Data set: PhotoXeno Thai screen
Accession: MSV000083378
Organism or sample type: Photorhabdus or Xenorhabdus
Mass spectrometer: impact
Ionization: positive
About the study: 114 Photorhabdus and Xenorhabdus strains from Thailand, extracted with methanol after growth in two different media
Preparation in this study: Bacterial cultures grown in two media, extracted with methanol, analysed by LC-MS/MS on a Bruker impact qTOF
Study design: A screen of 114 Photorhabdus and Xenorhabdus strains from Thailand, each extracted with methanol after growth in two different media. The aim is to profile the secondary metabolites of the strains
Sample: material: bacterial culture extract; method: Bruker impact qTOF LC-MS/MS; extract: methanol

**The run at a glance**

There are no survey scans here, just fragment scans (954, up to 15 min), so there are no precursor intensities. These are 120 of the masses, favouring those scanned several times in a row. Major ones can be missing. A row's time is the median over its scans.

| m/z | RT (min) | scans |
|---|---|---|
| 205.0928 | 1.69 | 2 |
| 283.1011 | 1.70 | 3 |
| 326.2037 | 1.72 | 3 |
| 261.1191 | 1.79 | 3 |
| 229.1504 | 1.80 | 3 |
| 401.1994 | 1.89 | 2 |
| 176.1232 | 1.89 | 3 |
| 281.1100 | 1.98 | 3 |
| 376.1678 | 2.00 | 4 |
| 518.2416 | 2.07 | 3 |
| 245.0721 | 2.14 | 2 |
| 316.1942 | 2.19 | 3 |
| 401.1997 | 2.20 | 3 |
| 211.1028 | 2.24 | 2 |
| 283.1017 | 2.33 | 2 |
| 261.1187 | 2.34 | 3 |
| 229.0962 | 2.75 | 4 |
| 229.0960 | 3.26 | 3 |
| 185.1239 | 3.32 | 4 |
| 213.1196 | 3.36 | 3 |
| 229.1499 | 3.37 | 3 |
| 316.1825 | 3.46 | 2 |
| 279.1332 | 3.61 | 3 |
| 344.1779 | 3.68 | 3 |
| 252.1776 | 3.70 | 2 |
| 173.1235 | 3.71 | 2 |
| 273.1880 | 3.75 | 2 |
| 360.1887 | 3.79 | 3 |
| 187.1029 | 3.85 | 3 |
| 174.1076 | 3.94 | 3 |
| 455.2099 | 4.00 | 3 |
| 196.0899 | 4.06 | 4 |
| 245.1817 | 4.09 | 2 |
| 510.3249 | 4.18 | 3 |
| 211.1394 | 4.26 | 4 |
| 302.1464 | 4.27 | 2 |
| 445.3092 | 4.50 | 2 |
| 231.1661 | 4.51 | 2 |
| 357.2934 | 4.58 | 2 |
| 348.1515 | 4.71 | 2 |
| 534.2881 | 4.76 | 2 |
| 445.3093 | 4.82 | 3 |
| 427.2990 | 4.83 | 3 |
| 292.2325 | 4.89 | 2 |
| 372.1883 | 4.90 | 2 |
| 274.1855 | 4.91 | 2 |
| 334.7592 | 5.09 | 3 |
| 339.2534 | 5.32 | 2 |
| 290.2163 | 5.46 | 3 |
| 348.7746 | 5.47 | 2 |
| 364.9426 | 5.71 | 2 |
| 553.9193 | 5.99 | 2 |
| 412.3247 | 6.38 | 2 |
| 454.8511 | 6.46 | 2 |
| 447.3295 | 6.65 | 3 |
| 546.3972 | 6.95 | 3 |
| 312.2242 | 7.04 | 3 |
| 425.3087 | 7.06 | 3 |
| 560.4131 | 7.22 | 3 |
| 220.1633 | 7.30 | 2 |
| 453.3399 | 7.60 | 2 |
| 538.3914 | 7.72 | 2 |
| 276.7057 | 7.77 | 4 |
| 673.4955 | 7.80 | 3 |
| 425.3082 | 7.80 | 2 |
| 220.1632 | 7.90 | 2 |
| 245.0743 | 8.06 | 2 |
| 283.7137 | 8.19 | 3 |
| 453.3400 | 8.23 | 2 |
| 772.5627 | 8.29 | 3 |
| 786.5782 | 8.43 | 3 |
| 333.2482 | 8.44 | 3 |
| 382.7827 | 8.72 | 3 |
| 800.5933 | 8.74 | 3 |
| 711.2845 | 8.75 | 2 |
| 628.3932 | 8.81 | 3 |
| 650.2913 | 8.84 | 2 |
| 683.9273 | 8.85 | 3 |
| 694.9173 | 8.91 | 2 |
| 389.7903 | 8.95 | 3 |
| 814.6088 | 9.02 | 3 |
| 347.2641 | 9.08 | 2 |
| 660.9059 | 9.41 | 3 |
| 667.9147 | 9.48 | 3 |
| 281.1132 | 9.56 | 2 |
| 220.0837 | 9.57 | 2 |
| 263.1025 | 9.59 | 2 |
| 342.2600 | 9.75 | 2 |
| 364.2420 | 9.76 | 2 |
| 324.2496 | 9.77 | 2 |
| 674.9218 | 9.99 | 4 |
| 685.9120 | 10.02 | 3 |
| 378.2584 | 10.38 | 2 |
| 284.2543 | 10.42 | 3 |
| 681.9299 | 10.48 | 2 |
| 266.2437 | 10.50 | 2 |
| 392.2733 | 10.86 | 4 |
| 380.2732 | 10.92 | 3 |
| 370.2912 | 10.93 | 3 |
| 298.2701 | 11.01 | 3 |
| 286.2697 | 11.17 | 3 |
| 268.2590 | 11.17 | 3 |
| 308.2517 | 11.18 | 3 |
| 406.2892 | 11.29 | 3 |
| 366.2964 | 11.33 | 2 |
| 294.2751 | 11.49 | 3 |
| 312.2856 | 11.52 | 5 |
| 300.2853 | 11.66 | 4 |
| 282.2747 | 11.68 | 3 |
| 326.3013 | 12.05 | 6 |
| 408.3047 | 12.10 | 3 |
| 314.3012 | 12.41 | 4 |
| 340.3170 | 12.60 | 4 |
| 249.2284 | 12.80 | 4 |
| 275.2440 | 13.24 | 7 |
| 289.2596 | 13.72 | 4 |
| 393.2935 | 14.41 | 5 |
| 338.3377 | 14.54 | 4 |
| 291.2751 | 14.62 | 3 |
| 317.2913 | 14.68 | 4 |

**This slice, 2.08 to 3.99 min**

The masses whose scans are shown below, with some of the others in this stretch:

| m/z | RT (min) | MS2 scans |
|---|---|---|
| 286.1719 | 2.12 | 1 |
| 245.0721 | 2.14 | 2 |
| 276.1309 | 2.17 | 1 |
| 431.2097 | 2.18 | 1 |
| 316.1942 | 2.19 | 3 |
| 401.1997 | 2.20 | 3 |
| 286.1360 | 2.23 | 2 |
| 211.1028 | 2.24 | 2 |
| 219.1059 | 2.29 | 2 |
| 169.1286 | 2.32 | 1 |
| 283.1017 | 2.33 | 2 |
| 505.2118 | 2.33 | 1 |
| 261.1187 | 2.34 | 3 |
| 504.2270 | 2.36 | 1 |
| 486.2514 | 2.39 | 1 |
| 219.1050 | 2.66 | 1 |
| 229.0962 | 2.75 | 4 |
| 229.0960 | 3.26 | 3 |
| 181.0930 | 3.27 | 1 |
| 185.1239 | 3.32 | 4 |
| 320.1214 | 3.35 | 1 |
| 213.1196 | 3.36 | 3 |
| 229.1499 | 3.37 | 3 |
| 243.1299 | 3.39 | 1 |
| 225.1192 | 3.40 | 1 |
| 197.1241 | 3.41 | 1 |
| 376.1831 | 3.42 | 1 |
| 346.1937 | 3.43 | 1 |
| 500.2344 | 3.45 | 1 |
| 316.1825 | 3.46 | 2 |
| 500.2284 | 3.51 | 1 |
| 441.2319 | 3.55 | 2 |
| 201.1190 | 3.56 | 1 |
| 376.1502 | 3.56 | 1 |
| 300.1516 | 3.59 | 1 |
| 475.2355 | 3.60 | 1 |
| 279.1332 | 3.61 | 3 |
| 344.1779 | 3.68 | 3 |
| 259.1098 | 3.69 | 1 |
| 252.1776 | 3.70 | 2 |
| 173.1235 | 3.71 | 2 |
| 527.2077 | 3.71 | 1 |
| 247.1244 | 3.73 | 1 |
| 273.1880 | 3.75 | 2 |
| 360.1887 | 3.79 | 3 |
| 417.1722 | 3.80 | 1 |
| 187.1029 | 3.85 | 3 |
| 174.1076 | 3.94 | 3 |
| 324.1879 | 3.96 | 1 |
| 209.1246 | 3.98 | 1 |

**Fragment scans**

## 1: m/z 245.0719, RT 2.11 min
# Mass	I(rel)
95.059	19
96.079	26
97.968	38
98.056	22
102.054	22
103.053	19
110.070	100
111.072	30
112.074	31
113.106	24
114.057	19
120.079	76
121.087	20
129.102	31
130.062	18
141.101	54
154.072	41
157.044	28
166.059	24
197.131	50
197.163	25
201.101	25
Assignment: Fragments with one fitting formula: 102.054 C4H8NO2+. No confident formula. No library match.

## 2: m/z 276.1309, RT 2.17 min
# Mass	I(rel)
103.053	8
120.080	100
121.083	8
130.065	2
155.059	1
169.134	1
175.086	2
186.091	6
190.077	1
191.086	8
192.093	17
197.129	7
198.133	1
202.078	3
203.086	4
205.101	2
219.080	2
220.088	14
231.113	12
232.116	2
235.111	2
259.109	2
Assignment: [M+H]+ of C14H17N3O3; a weak lead is Cyclo(S-Phe-S-Gln), NC(=O)CCC1NC(=O)C(Cc2ccccc2)NC1=O or something close to it. This scan alone may not settle the call.
Peak formulas, by exact mass: m/z 103.053 C8H7+; m/z 120.080 C8H10N+; m/z 186.091 C12H12NO+ (C2H6N2O2 lost); m/z 231.113 C13H15N2O2+ (CH3NO lost)

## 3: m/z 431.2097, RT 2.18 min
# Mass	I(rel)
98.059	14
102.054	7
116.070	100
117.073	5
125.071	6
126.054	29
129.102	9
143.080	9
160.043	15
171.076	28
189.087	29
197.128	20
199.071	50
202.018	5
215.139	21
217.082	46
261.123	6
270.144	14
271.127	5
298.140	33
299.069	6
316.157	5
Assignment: Ion C18H31N4O8+, likely [M+H]+ of C18H30N4O8; structure open.
Peak formulas, by exact mass: m/z 98.059 C5H8NO+; m/z 102.054 C4H8NO2+; m/z 116.070 C5H10NO2+; m/z 125.071 C6H9N2O+; m/z 126.054 C6H8NO2+; m/z 143.080 C6H11N2O2+; m/z 171.076 C7H11N2O3+; m/z 189.087 C7H13N2O4+; m/z 197.128 C10H17N2O2+; m/z 199.071 C8H11N2O4+; m/z 215.139 C10H19N2O3+; m/z 217.082 C8H13N2O5+; m/z 271.127 C12H19N2O5+; m/z 298.140 C13H20N3O5+

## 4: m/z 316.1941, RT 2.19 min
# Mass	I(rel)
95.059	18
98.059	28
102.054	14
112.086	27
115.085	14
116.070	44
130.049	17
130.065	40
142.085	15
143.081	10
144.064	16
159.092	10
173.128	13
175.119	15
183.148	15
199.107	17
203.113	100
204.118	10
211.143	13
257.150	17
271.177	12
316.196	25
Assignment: Ion C13H26N5O4+, likely [M+H]+ of C13H25N5O4; structure open.
Peak formulas, by exact mass: m/z 95.059 C5H7N2+; m/z 98.059 C5H8NO+; m/z 102.054 C4H8NO2+; m/z 112.086 C5H10N3+; m/z 115.085 C5H11N2O+; m/z 116.070 C5H10NO2+; m/z 130.049 C5H8NO3+; m/z 130.065 C9H8N+; m/z 142.085 C7H12NO2+; m/z 143.081 C6H11N2O2+; m/z 144.064 C6H10NO3+; m/z 159.092 C10H11N2+; m/z 173.128 C8H17N2O2+; m/z 175.119 C6H15N4O2+; m/z 183.148 C10H19N2O+; m/z 199.107 C9H15N2O3+; m/z 203.113 C7H15N4O3+; m/z 211.143 C11H19N2O2+; m/z 257.150 C12H21N2O4+ (CH5N3 lost); m/z 271.177 C12H23N4O3+ (CH3NO lost); m/z 316.196 precursor

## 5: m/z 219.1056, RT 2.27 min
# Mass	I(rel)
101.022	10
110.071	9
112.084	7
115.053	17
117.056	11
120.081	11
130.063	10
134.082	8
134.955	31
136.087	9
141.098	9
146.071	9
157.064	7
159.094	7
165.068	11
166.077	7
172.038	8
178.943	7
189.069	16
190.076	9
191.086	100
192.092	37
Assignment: No confident formula. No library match.

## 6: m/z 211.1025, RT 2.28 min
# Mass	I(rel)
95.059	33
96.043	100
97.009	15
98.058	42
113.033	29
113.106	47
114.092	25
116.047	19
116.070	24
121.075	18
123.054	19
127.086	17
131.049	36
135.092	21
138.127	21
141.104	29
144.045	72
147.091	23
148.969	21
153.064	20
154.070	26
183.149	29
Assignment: Fragments with one fitting formula: 116.070 C5H10NO2+, 113.106 C6H13N2+. No confident formula. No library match.

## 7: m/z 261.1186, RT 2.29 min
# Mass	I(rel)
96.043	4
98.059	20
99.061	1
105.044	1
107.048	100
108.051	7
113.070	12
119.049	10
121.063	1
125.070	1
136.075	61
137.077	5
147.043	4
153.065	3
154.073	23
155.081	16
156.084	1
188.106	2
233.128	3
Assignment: [M+H]+ of C14H16N2O3; probably cyclo(tyrosyl-prolyl), O=C1NC(Cc2ccc(O)cc2)C(=O)N2CCCC12 or a near isomer. Class: Carboxylic acids and derivatives.
Peak formulas, by exact mass: m/z 98.059 C5H8NO+; m/z 107.048 C7H7O+; m/z 113.070 C5H9N2O+; m/z 119.049 C8H7O+; m/z 136.075 C8H10NO+; m/z 155.081 C7H11N2O2+

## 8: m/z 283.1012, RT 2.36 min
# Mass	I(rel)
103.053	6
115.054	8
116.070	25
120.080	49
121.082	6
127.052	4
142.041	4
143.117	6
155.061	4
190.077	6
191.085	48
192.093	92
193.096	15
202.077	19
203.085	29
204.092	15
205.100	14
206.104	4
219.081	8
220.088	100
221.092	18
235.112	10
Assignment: Comes out with scan 7, and together they fit one molecule, C14H16N2O3, as [M+H]+ there and [M+Na]+ here. The ion is then C14H16N2NaO3+.

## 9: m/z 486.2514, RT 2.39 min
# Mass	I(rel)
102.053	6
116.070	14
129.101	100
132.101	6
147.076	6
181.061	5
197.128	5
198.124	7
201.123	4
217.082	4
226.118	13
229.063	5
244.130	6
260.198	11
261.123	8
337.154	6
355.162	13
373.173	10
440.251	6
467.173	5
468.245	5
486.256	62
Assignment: Tentative composition C21H36N5O8+.
Peak formulas, by exact mass: m/z 116.070 C5H10NO2+; m/z 132.101 C6H14NO2+; m/z 147.076 C5H11N2O3+; m/z 181.061 C8H9N2O3+; m/z 197.128 C10H17N2O2+; m/z 201.123 C9H17N2O3+; m/z 217.082 C8H13N2O5+; m/z 226.118 C10H16N3O3+; m/z 337.154 C20H21N2O3+; m/z 440.251 C20H34N5O6+ (CH2O2 lost); m/z 468.245 C21H34N5O7+ (H2O lost); m/z 486.256 precursor

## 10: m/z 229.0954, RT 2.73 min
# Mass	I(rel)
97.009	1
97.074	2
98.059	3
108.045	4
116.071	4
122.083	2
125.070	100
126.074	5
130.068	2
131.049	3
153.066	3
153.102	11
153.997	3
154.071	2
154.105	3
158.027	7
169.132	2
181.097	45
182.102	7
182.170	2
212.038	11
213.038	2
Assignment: Candidate ion formulas, none certain: C13H13N2O2+, score 0.70. Assuming C13H13N2O2+: assigned product ions: 125.070 C6H9N2O+, 108.045 C6H6NO+. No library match.

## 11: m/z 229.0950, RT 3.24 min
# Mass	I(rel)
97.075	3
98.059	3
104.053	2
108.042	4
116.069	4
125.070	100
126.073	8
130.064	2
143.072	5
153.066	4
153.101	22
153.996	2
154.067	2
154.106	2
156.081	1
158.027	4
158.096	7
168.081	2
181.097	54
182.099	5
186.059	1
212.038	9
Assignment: Candidate ion formulas, none certain: C13H13N2O2+, score 0.77. Assuming C13H13N2O2+: fragment formulas: 158.096 C11H12N+, 125.070 C6H9N2O+. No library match.

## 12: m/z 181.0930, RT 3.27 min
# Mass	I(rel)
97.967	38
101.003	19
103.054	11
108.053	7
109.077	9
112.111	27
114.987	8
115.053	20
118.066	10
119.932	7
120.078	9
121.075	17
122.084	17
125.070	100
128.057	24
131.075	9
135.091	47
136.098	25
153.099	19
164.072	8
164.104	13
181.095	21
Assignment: Losses from the precursor: CO to 153.099. Fragments with one fitting formula: 112.111 C7H14N+. No confident formula. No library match.

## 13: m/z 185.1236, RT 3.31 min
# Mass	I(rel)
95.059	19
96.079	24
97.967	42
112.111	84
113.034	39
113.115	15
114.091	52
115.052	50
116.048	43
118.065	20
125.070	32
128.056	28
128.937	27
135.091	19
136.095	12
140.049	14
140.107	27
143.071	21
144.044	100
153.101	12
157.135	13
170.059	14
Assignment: Fragments with one fitting formula: 112.111 C7H14N+. No confident formula. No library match.

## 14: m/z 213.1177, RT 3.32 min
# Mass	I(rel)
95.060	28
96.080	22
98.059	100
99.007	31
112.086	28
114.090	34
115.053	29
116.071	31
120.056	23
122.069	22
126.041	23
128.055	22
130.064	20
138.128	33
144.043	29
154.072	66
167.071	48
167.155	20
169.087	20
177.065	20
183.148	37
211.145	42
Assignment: Fragments with one fitting formula: 138.128 C9H16N+. No confident formula. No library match.

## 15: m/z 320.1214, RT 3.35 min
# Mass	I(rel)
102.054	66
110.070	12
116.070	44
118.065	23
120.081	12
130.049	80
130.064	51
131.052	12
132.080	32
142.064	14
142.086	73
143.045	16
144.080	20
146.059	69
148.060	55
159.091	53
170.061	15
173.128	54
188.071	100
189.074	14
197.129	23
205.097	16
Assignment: Tentative composition C15H18N3O5+.
Peak formulas, by exact mass: m/z 102.054 C4H8NO2+; m/z 110.070 C5H8N3+; m/z 116.070 C5H10NO2+; m/z 118.065 C8H8N+; m/z 120.081 C8H10N+; m/z 130.049 C5H8NO3+; m/z 130.064 C9H8N+; m/z 132.080 C9H10N+; m/z 142.064 C10H8N+; m/z 142.086 C7H12NO2+; m/z 143.045 C5H7N2O3+; m/z 144.080 C10H10N+; m/z 146.059 C9H8NO+; m/z 148.060 C5H10NO4+; m/z 159.091 C10H11N2+; m/z 188.071 C11H10NO2+; m/z 205.097 C11H13N2O2+

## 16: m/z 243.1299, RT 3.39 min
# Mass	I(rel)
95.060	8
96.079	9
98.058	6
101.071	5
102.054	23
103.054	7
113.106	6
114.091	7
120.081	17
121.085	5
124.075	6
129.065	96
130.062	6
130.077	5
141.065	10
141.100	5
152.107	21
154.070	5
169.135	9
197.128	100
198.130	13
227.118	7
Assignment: Ion C11H19N2O4+, likely [M+H]+ of C11H18N2O4; structure open. This scan alone may not settle the call.
Peak formulas, by exact mass: m/z 95.060 C5H7N2+; m/z 96.079 C6H10N+; m/z 98.058 C5H8NO+; m/z 101.071 C4H9N2O+; m/z 102.054 C4H8NO2+; m/z 103.054 C8H7+; m/z 113.106 C6H13N2+; m/z 114.091 C6H12NO+; m/z 120.081 C8H10N+; m/z 124.075 C7H10NO+; m/z 129.065 C5H9N2O2+; m/z 141.065 C6H9N2O2+; m/z 141.100 C7H13N2O+; m/z 152.107 C9H14NO+ (C2H5NO3 lost); m/z 197.128 C10H17N2O2+ (CH2O2 lost)

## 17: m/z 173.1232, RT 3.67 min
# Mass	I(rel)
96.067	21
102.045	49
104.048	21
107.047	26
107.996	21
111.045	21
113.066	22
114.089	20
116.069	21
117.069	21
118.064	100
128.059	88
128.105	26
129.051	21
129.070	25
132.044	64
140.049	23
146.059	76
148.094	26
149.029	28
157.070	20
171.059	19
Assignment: No confident formula. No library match.

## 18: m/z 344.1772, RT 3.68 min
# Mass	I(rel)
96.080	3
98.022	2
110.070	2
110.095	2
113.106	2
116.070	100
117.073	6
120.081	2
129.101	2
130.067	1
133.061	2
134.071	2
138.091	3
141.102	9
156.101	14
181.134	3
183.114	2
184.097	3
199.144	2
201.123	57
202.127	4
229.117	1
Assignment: [M+H]+ of C15H25N3O6; a weak lead is Asp-Ile-Pro, CCC(C)C(NC(=O)C(N)CC(=O)O)C(=O)N1CCCC1C(=O)O or something close to it.
Peak formulas, by exact mass: m/z 116.070 C5H10NO2+; m/z 141.102 C7H13N2O+; m/z 156.101 C8H14NO2+; m/z 201.123 C9H17N2O3+

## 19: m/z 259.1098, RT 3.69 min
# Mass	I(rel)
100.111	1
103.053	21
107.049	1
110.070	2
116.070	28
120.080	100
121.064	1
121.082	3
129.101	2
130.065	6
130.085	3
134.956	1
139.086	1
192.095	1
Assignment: Candidate ion formulas, none certain: C11H19N2O3S+, score 0.59. Top candidate: [M+H]+ of C11H18N2O3S. Assuming C11H19N2O3S+: assigned ions: 130.065 C9H8N+, 120.080 C8H10N+, 116.070 C5H10NO2+, 103.053 C8H7+. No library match.

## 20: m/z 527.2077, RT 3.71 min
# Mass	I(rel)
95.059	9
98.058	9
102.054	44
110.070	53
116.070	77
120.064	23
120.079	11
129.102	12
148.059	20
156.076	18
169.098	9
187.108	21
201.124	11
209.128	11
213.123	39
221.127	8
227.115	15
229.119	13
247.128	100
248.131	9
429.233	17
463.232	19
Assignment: Ion C19H36N4O11P+, likely [M+H]+ of C19H35N4O11P; structure open. This scan alone may not settle the call.
Peak formulas, by exact mass: m/z 95.059 C5H7N2+; m/z 102.054 C4H8NO2+; m/z 116.070 C5H10NO2+; m/z 120.064 C4H10NO3+; m/z 120.079 C8H10N+; m/z 148.059 C5H10NO4+; m/z 429.233 C19H33N4O7+ (H3PO4 lost)

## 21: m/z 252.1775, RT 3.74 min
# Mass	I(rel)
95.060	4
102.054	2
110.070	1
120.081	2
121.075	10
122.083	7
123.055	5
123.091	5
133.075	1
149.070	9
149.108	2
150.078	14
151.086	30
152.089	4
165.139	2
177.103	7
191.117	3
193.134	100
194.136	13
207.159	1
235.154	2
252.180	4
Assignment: No confident formula. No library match.

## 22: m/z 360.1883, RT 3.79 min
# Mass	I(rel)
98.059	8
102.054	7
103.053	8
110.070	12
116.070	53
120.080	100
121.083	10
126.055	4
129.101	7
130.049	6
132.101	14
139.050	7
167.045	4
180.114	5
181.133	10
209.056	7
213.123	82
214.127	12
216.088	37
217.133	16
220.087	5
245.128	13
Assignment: [M+H]+ of C19H25N3O4; probably Phe-Pro-Pro, NC(Cc1ccccc1)C(=O)N1CCCC1C(=O)N1CCCC1C(=O)O or a near isomer. Class: Polypeptides.
Peak formulas, by exact mass: m/z 98.059 C5H8NO+; m/z 102.054 C4H8NO2+; m/z 103.053 C8H7+; m/z 110.070 C5H8N3+; m/z 116.070 C5H10NO2+; m/z 120.080 C8H10N+; m/z 126.055 C6H8NO2+; m/z 130.049 C5H8NO3+; m/z 132.101 C6H14NO2+; m/z 139.050 C6H7N2O2+; m/z 167.045 C7H7N2O3+; m/z 181.133 C10H17N2O+; m/z 209.056 C9H9N2O4+; m/z 213.123 C10H17N2O3+; m/z 217.133 C13H17N2O+; m/z 245.128 C14H17N2O2+

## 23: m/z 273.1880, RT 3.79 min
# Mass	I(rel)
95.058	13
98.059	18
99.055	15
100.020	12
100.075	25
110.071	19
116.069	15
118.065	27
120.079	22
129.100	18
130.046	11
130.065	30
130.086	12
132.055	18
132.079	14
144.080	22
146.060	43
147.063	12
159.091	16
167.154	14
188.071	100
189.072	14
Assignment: Fragments with one fitting formula: 116.069 C5H10NO2+. No confident formula. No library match.

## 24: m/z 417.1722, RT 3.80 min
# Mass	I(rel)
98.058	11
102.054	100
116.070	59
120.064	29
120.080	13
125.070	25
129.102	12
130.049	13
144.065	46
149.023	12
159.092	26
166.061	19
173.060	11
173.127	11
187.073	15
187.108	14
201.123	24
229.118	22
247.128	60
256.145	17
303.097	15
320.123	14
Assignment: Tentative composition C20H25N4O6+.
Peak formulas, by exact mass: m/z 102.054 C4H8NO2+; m/z 116.070 C5H10NO2+; m/z 120.064 C4H10NO3+; m/z 120.080 C8H10N+; m/z 125.070 C6H9N2O+; m/z 130.049 C5H8NO3+; m/z 144.065 C6H10NO3+; m/z 149.023 C8H5O3+; m/z 159.092 C10H11N2+; m/z 166.061 C7H8N3O2+; m/z 173.060 C11H9O2+; m/z 173.127 C8H17N2O2+; m/z 187.108 C8H15N2O3+; m/z 201.123 C9H17N2O3+; m/z 229.118 C10H17N2O4+; m/z 247.128 C10H19N2O5+; m/z 256.145 C15H18N3O+; m/z 303.097 C15H15N2O5+; m/z 320.123 C15H18N3O5+ (C5H7NO lost)

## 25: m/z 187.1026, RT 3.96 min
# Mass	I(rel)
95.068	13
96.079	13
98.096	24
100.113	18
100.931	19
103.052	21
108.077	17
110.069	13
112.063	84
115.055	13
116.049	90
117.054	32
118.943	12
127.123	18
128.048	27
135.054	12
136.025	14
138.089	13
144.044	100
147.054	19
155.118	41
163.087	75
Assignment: Fragments with one fitting formula: 127.123 C7H15N2+, 100.113 C6H14N+. No confident formula. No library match.

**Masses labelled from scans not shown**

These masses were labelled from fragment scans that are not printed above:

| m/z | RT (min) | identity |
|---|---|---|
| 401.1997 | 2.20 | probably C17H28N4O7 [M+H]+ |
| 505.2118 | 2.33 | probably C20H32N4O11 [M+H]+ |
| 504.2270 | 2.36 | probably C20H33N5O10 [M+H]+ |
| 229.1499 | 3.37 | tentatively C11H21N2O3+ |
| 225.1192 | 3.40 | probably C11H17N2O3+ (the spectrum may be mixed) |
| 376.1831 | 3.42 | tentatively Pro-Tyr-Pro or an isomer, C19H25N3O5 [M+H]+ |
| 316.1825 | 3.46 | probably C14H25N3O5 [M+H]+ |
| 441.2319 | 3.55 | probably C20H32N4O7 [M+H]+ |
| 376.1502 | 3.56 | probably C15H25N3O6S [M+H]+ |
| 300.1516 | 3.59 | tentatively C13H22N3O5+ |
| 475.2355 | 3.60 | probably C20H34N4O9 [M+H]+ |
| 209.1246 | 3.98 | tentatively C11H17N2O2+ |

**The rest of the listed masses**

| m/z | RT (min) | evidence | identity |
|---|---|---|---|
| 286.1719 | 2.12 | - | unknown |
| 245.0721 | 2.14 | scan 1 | unknown |
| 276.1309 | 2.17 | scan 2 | tentatively Cyclo(S-Phe-S-Gln) or an isomer, C14H17N3O3 [M+H]+ |
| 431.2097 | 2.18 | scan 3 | probably C18H30N4O8 [M+H]+ |
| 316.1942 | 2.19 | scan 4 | probably C13H25N5O4 [M+H]+ |
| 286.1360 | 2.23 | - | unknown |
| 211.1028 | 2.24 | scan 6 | unknown |
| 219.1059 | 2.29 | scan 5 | unknown |
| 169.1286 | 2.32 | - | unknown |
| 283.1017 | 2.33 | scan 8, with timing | probably [M+Na]+ of the molecule that gives 261.1187 (likely cyclo(tyrosyl-prolyl) or an isomer) |
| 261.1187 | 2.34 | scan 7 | likely cyclo(tyrosyl-prolyl) or an isomer, C14H16N2O3 [M+H]+ |
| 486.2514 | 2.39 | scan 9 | tentatively C21H36N5O8+ |
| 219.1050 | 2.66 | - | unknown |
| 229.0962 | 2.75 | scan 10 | unknown |
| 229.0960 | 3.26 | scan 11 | unknown |
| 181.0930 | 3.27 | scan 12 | unknown |
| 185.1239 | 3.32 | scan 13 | unknown |
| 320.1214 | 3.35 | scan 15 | tentatively C15H18N3O5+ |
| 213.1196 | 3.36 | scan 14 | unknown |
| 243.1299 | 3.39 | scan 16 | probably C11H18N2O4 [M+H]+ |
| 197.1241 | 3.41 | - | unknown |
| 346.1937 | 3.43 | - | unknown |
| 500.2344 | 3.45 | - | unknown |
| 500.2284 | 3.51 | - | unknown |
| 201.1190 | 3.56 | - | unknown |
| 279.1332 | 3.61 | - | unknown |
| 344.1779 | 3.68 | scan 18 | tentatively Asp-Ile-Pro or an isomer, C15H25N3O6 [M+H]+ |
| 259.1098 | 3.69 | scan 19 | unknown |
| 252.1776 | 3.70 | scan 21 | unknown |
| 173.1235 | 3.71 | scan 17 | unknown |
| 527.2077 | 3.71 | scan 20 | probably C19H35N4O11P [M+H]+ |
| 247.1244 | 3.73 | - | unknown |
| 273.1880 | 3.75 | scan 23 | unknown |
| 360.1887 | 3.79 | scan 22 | likely Phe-Pro-Pro or an isomer, C19H25N3O4 [M+H]+ |
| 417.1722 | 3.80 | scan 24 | tentatively C20H25N4O6+ |
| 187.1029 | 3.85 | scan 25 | unknown |
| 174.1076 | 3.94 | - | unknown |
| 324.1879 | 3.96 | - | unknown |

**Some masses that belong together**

- At 2.34 min, 2 masses probably come from one molecule, likely cyclo(tyrosyl-prolyl) or an isomer (C14H16N2O3): 261.1187 [M+H]+ and 283.1017 [M+Na]+.